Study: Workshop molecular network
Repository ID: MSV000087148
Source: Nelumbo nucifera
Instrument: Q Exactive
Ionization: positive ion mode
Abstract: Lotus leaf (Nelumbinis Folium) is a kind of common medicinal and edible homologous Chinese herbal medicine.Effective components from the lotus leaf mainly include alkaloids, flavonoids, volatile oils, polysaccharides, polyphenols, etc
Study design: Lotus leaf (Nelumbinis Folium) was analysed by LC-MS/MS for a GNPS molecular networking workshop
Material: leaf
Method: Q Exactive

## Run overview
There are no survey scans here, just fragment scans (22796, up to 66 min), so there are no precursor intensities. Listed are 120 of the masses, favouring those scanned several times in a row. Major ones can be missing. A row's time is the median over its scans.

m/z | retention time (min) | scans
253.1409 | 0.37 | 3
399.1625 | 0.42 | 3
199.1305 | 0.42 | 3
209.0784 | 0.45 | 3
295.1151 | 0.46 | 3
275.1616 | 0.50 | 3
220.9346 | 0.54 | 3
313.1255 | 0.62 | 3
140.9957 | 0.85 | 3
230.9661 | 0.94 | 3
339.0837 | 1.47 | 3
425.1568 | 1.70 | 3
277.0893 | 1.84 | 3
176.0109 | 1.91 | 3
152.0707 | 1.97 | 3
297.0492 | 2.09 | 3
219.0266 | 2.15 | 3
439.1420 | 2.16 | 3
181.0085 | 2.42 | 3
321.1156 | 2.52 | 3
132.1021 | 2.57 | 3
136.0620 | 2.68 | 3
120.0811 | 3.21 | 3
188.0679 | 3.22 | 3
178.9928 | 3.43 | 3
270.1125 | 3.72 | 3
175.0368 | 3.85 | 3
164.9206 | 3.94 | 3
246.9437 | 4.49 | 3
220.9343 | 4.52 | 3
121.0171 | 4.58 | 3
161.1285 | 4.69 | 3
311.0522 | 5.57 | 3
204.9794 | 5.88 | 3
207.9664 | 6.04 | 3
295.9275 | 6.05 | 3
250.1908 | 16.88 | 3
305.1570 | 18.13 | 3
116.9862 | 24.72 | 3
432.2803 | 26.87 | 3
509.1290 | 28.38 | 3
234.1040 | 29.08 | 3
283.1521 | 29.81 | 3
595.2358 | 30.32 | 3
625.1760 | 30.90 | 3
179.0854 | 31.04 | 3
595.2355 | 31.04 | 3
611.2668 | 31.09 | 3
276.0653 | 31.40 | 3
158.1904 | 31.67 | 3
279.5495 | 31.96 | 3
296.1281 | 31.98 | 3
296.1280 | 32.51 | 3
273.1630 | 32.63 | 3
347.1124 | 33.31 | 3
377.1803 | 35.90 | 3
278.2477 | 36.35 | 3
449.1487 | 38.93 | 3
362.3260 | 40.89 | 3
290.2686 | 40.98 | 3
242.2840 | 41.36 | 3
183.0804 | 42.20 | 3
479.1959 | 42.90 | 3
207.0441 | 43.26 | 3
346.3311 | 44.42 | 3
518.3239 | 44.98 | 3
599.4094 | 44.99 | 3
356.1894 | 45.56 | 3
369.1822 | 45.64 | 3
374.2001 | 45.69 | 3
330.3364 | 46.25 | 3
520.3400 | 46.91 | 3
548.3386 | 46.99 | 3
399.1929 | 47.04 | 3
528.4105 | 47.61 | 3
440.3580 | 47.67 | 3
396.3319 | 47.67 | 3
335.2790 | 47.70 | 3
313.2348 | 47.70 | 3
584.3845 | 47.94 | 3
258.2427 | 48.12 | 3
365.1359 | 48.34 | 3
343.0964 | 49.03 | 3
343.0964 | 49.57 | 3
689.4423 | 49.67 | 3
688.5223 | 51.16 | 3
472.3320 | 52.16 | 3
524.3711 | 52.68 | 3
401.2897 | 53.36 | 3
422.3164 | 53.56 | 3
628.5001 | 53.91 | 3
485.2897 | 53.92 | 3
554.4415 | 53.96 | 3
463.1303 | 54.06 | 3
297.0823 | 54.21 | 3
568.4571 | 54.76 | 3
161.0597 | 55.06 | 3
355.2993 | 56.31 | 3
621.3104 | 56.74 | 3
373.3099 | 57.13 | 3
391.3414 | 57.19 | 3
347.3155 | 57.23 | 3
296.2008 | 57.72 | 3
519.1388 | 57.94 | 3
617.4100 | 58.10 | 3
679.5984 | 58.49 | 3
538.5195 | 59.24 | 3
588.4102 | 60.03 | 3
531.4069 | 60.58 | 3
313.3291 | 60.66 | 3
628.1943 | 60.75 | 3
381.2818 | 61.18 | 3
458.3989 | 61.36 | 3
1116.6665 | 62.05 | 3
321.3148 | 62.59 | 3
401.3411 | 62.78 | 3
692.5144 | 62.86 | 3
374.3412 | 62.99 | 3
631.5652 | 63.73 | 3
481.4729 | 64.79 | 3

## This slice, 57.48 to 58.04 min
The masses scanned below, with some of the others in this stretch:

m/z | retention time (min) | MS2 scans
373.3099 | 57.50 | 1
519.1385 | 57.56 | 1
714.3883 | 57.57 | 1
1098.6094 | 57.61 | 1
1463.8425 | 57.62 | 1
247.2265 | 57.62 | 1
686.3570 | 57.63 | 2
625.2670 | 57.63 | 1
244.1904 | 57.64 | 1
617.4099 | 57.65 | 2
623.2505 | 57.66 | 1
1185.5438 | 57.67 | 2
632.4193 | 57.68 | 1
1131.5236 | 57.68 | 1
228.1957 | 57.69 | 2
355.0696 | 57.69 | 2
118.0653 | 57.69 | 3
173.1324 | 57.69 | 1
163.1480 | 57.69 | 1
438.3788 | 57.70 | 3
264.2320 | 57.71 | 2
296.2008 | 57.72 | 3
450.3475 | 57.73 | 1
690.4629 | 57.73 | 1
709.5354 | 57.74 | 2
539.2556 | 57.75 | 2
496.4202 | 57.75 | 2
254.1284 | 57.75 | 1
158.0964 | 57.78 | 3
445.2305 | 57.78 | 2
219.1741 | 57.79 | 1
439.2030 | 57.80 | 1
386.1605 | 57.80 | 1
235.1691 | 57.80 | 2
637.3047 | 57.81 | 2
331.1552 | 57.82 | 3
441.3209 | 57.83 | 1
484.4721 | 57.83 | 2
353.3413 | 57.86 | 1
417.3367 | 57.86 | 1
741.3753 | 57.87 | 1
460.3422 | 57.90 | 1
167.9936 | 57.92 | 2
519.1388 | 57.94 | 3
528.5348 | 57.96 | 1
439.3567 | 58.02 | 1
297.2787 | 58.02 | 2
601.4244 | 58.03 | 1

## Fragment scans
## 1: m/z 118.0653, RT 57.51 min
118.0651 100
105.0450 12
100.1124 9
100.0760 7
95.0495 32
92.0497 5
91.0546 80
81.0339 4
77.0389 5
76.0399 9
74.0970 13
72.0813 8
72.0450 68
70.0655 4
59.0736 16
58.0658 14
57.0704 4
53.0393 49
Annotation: Ion formula C8H8N+; adduct and structure open.

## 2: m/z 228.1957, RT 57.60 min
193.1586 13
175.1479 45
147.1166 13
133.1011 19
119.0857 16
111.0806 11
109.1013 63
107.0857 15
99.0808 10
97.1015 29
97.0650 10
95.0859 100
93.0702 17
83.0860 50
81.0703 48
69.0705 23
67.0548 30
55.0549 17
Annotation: Ion formula C13H26NO2+; adduct and structure open. Confidence 1.00. Class: Fatty Acyls.
Peak formulas, by exact mass: 55.0549 = C4H7+ | 67.0548 = C5H7+ | 69.0705 = C5H9+ | 81.0703 = C6H9+ | 83.0860 = C6H11+ | 93.0702 = C7H9+ | 95.0859 = C7H11+ | 97.0650 = C6H9O+ | 97.1015 = C7H13+ | 99.0808 = C6H11O+ | 107.0857 = C8H11+ | 109.1013 = C8H13+ | 111.0806 = C7H11O+ | 119.0857 = C9H11+ | 133.1011 = C10H13+ | 147.1166 = C11H15+ | 175.1479 = C13H19+ (2 H2O + NH3 lost) | 193.1586 = C13H21O+ (H2O + NH3 lost)

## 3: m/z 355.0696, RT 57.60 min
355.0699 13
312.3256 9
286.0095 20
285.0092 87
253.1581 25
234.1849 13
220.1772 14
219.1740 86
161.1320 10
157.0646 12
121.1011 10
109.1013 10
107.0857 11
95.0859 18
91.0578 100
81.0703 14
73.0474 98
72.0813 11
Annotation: Reads as siloxane background ion. Confidence 0.95.

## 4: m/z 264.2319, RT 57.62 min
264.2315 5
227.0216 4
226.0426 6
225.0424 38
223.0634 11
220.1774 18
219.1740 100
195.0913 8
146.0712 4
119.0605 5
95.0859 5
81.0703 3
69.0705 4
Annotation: Ion formula C17H30NO+; adduct and structure open. Confidence 0.92. Class: Benzene and substituted derivatives.
Peak formulas, by exact mass: 95.0859 = C7H11+ | 219.1740 = C15H23O+ (C2H7N lost) | 264.2315 = C17H30NO+ (precursor)

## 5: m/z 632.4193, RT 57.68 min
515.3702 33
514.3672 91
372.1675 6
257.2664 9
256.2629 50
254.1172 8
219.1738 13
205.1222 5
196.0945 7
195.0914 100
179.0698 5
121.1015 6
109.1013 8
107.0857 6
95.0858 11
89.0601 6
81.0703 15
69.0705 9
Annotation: Small ions: 121.1015 C9H13+, 109.1013 C8H13+, 107.0857 C8H11+, 95.0858 C7H11+, 89.0601 C4H9O2+, 81.0703 C6H9+.

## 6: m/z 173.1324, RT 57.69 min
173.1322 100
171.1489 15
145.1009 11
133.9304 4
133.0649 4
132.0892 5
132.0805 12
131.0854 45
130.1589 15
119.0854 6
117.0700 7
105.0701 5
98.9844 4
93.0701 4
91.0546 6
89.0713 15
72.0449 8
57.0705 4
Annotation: Ion formula probably C13H17+. Confidence 0.84.
Peak formulas, by exact mass: 57.0705 = C4H9+ | 91.0546 = C7H7+ (C6H10 lost) | 93.0701 = C7H9+ (C6H8 lost) | 105.0701 = C8H9+ (C5H8 lost) | 117.0700 = C9H9+ (C4H8 lost) | 119.0854 = C9H11+ (C4H6 lost) | 131.0854 = C10H11+ (C3H6 lost) | 145.1009 = C11H13+ (C2H4 lost) | 173.1322 = C13H17+ (precursor)

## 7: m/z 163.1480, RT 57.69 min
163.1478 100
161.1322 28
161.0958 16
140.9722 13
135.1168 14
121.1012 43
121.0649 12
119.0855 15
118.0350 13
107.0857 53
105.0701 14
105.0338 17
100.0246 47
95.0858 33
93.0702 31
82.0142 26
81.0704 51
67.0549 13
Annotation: Ion formula C12H19+; adduct and structure open. Confidence 0.98.
Peak formulas, by exact mass: 67.0549 = C5H7+ (C7H12 lost) | 81.0704 = C6H9+ (C6H10 lost) | 93.0702 = C7H9+ (C5H10 lost) | 95.0858 = C7H11+ (C5H8 lost) | 105.0701 = C8H9+ (C4H10 lost) | 107.0857 = C8H11+ (C4H8 lost) | 119.0855 = C9H11+ (C3H8 lost) | 121.1012 = C9H13+ (C3H6 lost) | 135.1168 = C10H15+ (C2H4 lost) | 163.1478 = C12H19+ (precursor)

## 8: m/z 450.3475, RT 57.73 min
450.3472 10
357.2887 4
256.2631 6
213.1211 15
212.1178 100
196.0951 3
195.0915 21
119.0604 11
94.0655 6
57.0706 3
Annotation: C29H44N3O+; most likely C29H43N3O as [M+H]+. No structure assigned. Confidence 0.93.
Structure candidates for C29H43N3O [M+H]+, most likely first: CCCCCCCCCCCCCCCC(=O)NC(=Nc1ccccc1)Nc1ccccc1 (in silico), p=0.22 | not listed, p=0.78
Peak formulas, by exact mass: 94.0655 = C6H8N+ | 119.0604 = C7H7N2+ | 195.0915 = C13H11N2+ | 212.1178 = C13H14N3+ | 256.2631 = C16H34NO+ | 450.3472 = C29H44N3O+ (precursor)

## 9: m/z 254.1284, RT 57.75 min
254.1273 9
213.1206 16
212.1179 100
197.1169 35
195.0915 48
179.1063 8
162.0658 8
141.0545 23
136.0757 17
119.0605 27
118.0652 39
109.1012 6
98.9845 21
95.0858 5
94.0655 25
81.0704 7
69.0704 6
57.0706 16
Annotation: C15H16N3O+; most likely C15H15N3O as [M+H]+. No structure assigned. Confidence 0.93. Class: Benzene and substituted derivatives.
Structure candidates for C15H15N3O [M+H]+, most likely first: N-(N,N'-diphenylcarbamimidoyl)acetamide, CC(=O)NC(=Nc1ccccc1)Nc1ccccc1, p=0.14 | CC(=O)N(C(N)=Nc1ccccc1)c1ccccc1 (in silico), p=0.04 | not listed, p=0.82
Peak formulas, by exact mass: 57.0706 = C4H9+ | 69.0704 = C5H9+ | 81.0704 = C6H9+ | 94.0655 = C6H8N+ | 95.0858 = C7H11+ | 118.0652 = C8H8N+ | 119.0605 = C7H7N2+ | 136.0757 = C8H10NO+ | 162.0658 = C8H8N3O+ (C7H8 lost) | 195.0915 = C13H11N2+ (C2H5NO lost) | 212.1179 = C13H14N3+ (C2H2O lost) | 254.1273 = C15H16N3O+ (precursor)

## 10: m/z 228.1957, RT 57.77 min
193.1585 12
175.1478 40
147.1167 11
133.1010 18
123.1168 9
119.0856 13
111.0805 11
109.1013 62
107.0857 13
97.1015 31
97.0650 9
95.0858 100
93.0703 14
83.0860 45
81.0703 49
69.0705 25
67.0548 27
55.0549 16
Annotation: Ion formula C13H26NO2+; adduct and structure open. Confidence 1.00.
Peak formulas, by exact mass: 55.0549 = C4H7+ | 67.0548 = C5H7+ | 69.0705 = C5H9+ | 81.0703 = C6H9+ | 83.0860 = C6H11+ | 93.0703 = C7H9+ | 95.0858 = C7H11+ | 97.0650 = C6H9O+ | 97.1015 = C7H13+ | 107.0857 = C8H11+ | 109.1013 = C8H13+ | 111.0805 = C7H11O+ | 119.0856 = C9H11+ | 123.1168 = C9H15+ | 133.1010 = C10H13+ | 147.1167 = C11H15+ | 175.1478 = C13H19+ (2 H2O + NH3 lost) | 193.1585 = C13H21O+ (H2O + NH3 lost)

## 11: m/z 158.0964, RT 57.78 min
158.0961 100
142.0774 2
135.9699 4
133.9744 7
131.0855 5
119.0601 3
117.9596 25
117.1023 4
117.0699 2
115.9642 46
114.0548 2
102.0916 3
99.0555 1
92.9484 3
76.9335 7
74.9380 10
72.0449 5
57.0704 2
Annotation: Ion formula probably C11H12N+. This spectrum alone may not be enough to confirm it.

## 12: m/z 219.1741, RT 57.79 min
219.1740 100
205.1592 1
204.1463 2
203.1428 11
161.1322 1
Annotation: Ion formula C15H23O+; adduct and structure open. May be an in-source fragment. Confidence 0.99.
Peak formulas, by exact mass: 161.1322 = C12H17+ (C3H6O lost) | 203.1428 = C14H19O+ (CH4 lost) | 205.1592 = C14H21O+ (CH2 lost) | 219.1740 = C15H23O+ (precursor)

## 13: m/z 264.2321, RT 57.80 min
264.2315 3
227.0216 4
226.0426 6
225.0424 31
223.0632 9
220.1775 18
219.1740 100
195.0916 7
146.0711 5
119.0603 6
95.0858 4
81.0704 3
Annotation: Ion formula C17H30NO+; adduct and structure open. Confidence 0.92.
Peak formulas, by exact mass: 219.1740 = C15H23O+ (C2H7N lost) | 264.2315 = C17H30NO+ (precursor)

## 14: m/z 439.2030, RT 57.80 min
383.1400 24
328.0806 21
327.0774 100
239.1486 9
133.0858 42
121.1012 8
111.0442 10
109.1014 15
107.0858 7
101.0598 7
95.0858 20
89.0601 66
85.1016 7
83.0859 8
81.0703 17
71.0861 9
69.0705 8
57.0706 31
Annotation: C26H32O4P+; most likely C26H31O4P as [M+H]+. No structure assigned. Confidence 0.83.
Peak formulas, by exact mass: 57.0706 = C4H9+ | 69.0705 = C5H9+ | 71.0861 = C5H11+ | 81.0703 = C6H9+ | 83.0859 = C6H11+ | 85.1016 = C6H13+ | 95.0858 = C7H11+ | 107.0858 = C8H11+ | 109.1014 = C8H13+ | 121.1012 = C9H13+ | 327.0774 = C18H16O4P+ | 383.1400 = C22H24O4P+ (C4H8 lost)

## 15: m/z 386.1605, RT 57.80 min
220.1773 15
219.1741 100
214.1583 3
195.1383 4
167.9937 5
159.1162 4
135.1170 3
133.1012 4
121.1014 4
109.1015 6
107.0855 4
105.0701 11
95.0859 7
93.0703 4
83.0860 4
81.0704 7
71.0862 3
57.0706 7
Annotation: Ion formula probably C22H28NOS2+. Confidence 0.78. Class: Benzothiazoles.
Peak formulas, by exact mass: 57.0706 = C4H9+ | 81.0704 = C6H9+ | 95.0859 = C7H11+ | 105.0701 = C8H9+ | 107.0855 = C8H11+ | 109.1015 = C8H13+ | 167.9937 = C7H6NS2+ | 219.1741 = C15H23O+

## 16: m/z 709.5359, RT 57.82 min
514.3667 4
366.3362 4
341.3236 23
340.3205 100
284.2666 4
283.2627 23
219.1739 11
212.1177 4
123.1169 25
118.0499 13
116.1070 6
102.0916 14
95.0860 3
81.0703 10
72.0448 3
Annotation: Candidate ion formulas, none certain: C40H73N2O8+, score 0.51. Assuming C40H73N2O8+: assigned ions: 340.3205 C21H42NO2+, 283.2627 C18H35O2+, 219.1739 C15H23O+, 123.1169 C9H15+, 118.0499 C4H8NO3+, 116.1070 C6H14NO+, 102.0916 C5H12NO+, 81.0703 C6H9+.

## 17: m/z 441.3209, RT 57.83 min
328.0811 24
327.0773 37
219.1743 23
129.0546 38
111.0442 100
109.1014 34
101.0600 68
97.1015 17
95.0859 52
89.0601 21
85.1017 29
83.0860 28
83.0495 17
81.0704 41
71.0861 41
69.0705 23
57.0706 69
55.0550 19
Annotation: Ion formula probably C25H45O6+.
Peak formulas, by exact mass: 55.0550 = C4H7+ | 57.0706 = C4H9+ | 69.0705 = C5H9+ | 71.0861 = C5H11+ | 81.0704 = C6H9+ | 83.0495 = C5H7O+ | 83.0860 = C6H11+ | 85.1017 = C6H13+ | 95.0859 = C7H11+ | 97.1015 = C7H13+ | 101.0600 = C5H9O2+ | 109.1014 = C8H13+ | 111.0442 = C6H7O2+ | 129.0546 = C6H9O3+ | 219.1743 = C15H23O+

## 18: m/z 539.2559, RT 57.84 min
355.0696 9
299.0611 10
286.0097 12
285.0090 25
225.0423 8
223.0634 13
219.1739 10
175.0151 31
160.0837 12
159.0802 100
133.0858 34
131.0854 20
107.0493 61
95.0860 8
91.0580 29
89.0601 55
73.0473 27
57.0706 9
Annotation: Small ions: 159.0802 C11H11O+, 133.0858 C6H13O3+, 131.0854 C10H11+, 107.0493 C7H7O+, 95.0860 C7H11+, 89.0601 C4H9O2+. Often a marker: 133.0858 (polyethylene glycol unit), 89.0601 (polyethylene glycol unit); isomers are possible. Candidate ion formulas, none certain: C21H39N4O12+, score 0.08.

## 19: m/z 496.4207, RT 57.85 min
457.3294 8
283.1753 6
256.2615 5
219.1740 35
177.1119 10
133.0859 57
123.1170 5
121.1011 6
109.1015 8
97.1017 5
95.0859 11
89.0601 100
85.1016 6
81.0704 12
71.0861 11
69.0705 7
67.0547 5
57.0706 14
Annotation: Small ions: 133.0859 C6H13O3+, 123.1170 C9H15+, 121.1011 C9H13+, 109.1015 C8H13+, 97.1017 C7H13+, 95.0859 C7H11+, 89.0601 C4H9O2+, 85.1016 C6H13+, 81.0704 C6H9+, 67.0547 C5H7+. Often a marker: 133.0859 (polyethylene glycol unit), 89.0601 (polyethylene glycol unit); isomers are possible.

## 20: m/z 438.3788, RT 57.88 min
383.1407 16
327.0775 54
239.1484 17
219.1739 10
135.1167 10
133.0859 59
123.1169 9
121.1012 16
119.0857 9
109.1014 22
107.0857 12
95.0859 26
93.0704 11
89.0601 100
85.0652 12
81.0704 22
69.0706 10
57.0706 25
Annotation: Ion formula probably C23H52NO6+. Confidence 0.71.
Structure candidates for C23H48O6 [M+NH4]+, most likely first: 2-[2-[2-[2-(2-tridecoxyethoxy)ethoxy]ethoxy]ethoxy]ethanol, CCCCCCCCCCCCCOCCOCCOCCOCCOCCO, p=0.07 | CCCCCCCCCCCC(C)OCCOCCOCCOCCOCCO (in silico), p=0.03 | not listed, p=0.90
Peak formulas, by exact mass: 57.0706 = C4H9+ | 69.0706 = C5H9+ | 81.0704 = C6H9+ | 85.0652 = C5H9O+ | 93.0704 = C7H9+ | 95.0859 = C7H11+ | 107.0857 = C8H11+ | 109.1014 = C8H13+ | 119.0857 = C9H11+ | 121.1012 = C9H13+ | 123.1169 = C9H15+ | 135.1167 = C10H15+ | 219.1739 = C15H23O+ | 239.1484 = C10H23O6+

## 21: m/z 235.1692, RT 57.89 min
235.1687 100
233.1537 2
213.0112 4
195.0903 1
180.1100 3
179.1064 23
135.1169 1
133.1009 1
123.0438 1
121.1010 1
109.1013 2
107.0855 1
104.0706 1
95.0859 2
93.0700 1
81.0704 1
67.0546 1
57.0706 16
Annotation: [M+H]+ of C15H22O2; a weak lead is 3,5-Ditert-butyl-4-hydroxybenzaldehyde, CC(C)(C)c1cc(C=O)cc(C(C)(C)C)c1O or something close to it. Confidence 0.55.
Structure candidates for C15H22O2 [M+H]+, most likely first: 3,5-Ditert-butyl-4-hydroxybenzaldehyde, CC(C)(C)c1cc(C=O)cc(C(C)(C)C)c1O, p=0.42 | 3,5-Di-tert-butylsalicylaldehyde, CC(C)(C)c1cc(C=O)c(O)c(C(C)(C)C)c1, p=0.06 | not listed, p=0.52
Peak formulas, by exact mass: 57.0706 = C4H9+ | 81.0704 = C6H9+ | 95.0859 = C7H11+ | 109.1013 = C8H13+ | 121.1010 = C9H13+ | 123.0438 = C7H7O2+ | 133.1009 = C10H13+ | 135.1169 = C10H15+ | 179.1064 = C11H15O2+ (C4H8 lost) | 235.1687 = C15H23O2+ (precursor)

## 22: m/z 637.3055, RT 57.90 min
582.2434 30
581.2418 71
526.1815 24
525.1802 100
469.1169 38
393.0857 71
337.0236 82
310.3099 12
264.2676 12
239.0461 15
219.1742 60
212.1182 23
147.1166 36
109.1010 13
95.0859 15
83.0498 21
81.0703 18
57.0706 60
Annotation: C33H51O8P2+; most likely C33H50O8P2 as [M+H]+. No structure assigned. A better scan would help confirm this. Confidence 0.74.
Structure candidates for C33H50O8P2 [M+H]+, most likely first: CC(C)(C)c1ccc(OP2(=O)OCC3(CO2)COP(=O)(Oc2ccc(C(C)(C)C)cc2C(C)(C)C)OC3)c(C(C)(C)C)c1, p=0.35 | not listed, p=0.65
Peak formulas, by exact mass: 57.0706 = C4H9+ | 81.0703 = C6H9+ | 83.0498 = C5H7O+ | 95.0859 = C7H11+ | 109.1010 = C8H13+ | 147.1166 = C11H15+ | 219.1742 = C15H23O+ | 239.0461 = C11H12O4P+ | 337.0236 = C11H15O8P2+ | 393.0857 = C15H23O8P2+ | 469.1169 = C21H27O8P2+ | 525.1802 = C25H35O8P2+ | 581.2418 = C29H43O8P2+ (C4H8 lost)

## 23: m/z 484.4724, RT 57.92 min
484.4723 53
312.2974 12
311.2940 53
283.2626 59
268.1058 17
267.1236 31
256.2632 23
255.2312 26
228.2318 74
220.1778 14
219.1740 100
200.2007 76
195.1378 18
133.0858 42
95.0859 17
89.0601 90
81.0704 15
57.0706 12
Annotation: Ion formula probably C30H62NO3+. Confidence 0.88.
Peak formulas, by exact mass: 57.0706 = C4H9+ | 81.0704 = C6H9+ | 95.0859 = C7H11+ | 195.1378 = C12H19O2+ | 200.2007 = C12H26NO+ | 219.1740 = C15H23O+ | 228.2318 = C14H30NO+ | 255.2312 = C16H31O2+ | 256.2632 = C16H34NO+ | 283.2626 = C18H35O2+ | 311.2940 = C20H39O2+ | 484.4723 = C30H62NO3+ (precursor)

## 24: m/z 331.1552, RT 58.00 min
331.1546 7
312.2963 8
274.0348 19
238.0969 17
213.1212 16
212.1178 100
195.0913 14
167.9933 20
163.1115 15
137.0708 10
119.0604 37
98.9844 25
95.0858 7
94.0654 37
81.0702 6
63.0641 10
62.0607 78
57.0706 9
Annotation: Ion formula probably C20H19N4O+. Confidence 0.69.
Structure candidates for C20H18N4O [M+H]+, most likely first: 1-(N,N'-diphenylcarbamimidoyl)-3-phenylurea, O=C(NC(=Nc1ccccc1)Nc1ccccc1)Nc1ccccc1, p=0.32 | not listed, p=0.68
Peak formulas, by exact mass: 57.0706 = C4H9+ | 62.0607 = C2H8NO+ | 81.0702 = C6H9+ | 94.0654 = C6H8N+ | 95.0858 = C7H11+ | 119.0604 = C7H7N2+ | 137.0708 = C7H9N2O+ | 195.0913 = C13H11N2+ | 212.1178 = C13H14N3+ | 238.0969 = C14H12N3O+ (C6H7N lost) | 331.1546 = C20H19N4O+ (precursor)

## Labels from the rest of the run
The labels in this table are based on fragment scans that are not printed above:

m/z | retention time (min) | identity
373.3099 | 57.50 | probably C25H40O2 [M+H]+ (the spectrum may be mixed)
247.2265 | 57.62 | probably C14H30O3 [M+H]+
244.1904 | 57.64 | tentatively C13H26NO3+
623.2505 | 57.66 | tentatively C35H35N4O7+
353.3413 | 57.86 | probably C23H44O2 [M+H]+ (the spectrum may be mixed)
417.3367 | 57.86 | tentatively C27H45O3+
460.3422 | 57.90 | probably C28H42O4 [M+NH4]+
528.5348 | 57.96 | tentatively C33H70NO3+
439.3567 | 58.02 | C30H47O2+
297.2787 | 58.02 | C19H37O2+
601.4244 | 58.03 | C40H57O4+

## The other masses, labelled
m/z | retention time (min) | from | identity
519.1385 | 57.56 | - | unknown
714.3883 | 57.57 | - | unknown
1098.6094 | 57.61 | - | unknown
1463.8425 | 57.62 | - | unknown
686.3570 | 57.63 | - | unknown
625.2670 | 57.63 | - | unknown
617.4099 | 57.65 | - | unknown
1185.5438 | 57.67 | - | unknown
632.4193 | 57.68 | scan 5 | unknown
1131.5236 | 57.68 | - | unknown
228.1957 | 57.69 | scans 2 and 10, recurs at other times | C13H26NO2+ (perhaps background, or a peak's tail)
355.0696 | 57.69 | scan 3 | probably a siloxane background ion
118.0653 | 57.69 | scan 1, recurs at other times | probably C8H8N+ (perhaps background, or a peak's tail)
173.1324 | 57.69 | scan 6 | tentatively C13H17+
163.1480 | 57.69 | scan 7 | C12H19+
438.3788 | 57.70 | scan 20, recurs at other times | tentatively C23H52NO6+ (perhaps background, or a peak's tail)
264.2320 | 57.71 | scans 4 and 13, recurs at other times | C17H30NO+ (perhaps background, or a peak's tail)
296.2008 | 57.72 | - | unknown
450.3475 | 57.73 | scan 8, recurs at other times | probably C29H43N3O [M+H]+ (perhaps background, or a peak's tail)
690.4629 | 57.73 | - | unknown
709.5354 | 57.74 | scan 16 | unknown
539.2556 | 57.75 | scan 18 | unknown
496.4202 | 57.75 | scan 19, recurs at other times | unknown (perhaps background, or a peak's tail)
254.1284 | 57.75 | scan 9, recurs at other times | probably C15H15N3O [M+H]+ (perhaps background, or a peak's tail)
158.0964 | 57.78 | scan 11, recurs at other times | tentatively C11H12N+ (perhaps background, or a peak's tail)
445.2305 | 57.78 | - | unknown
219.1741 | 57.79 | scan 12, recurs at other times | C15H23O+ (perhaps background, or a peak's tail)
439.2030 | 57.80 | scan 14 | probably C26H31O4P [M+H]+
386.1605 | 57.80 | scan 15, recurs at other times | tentatively C22H28NOS2+ (perhaps background, or a peak's tail)
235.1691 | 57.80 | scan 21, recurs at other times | tentatively 3,5-Ditert-butyl-4-hydroxybenzaldehyde or an isomer, C15H22O2 [M+H]+, usually a lab contaminant (perhaps background, or a peak's tail)
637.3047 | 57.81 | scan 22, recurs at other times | probably C33H50O8P2 [M+H]+ (perhaps background, or a peak's tail)
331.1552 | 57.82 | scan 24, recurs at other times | tentatively C20H19N4O+ (perhaps background, or a peak's tail)
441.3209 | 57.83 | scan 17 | tentatively C25H45O6+
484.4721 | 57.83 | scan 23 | tentatively C30H62NO3+
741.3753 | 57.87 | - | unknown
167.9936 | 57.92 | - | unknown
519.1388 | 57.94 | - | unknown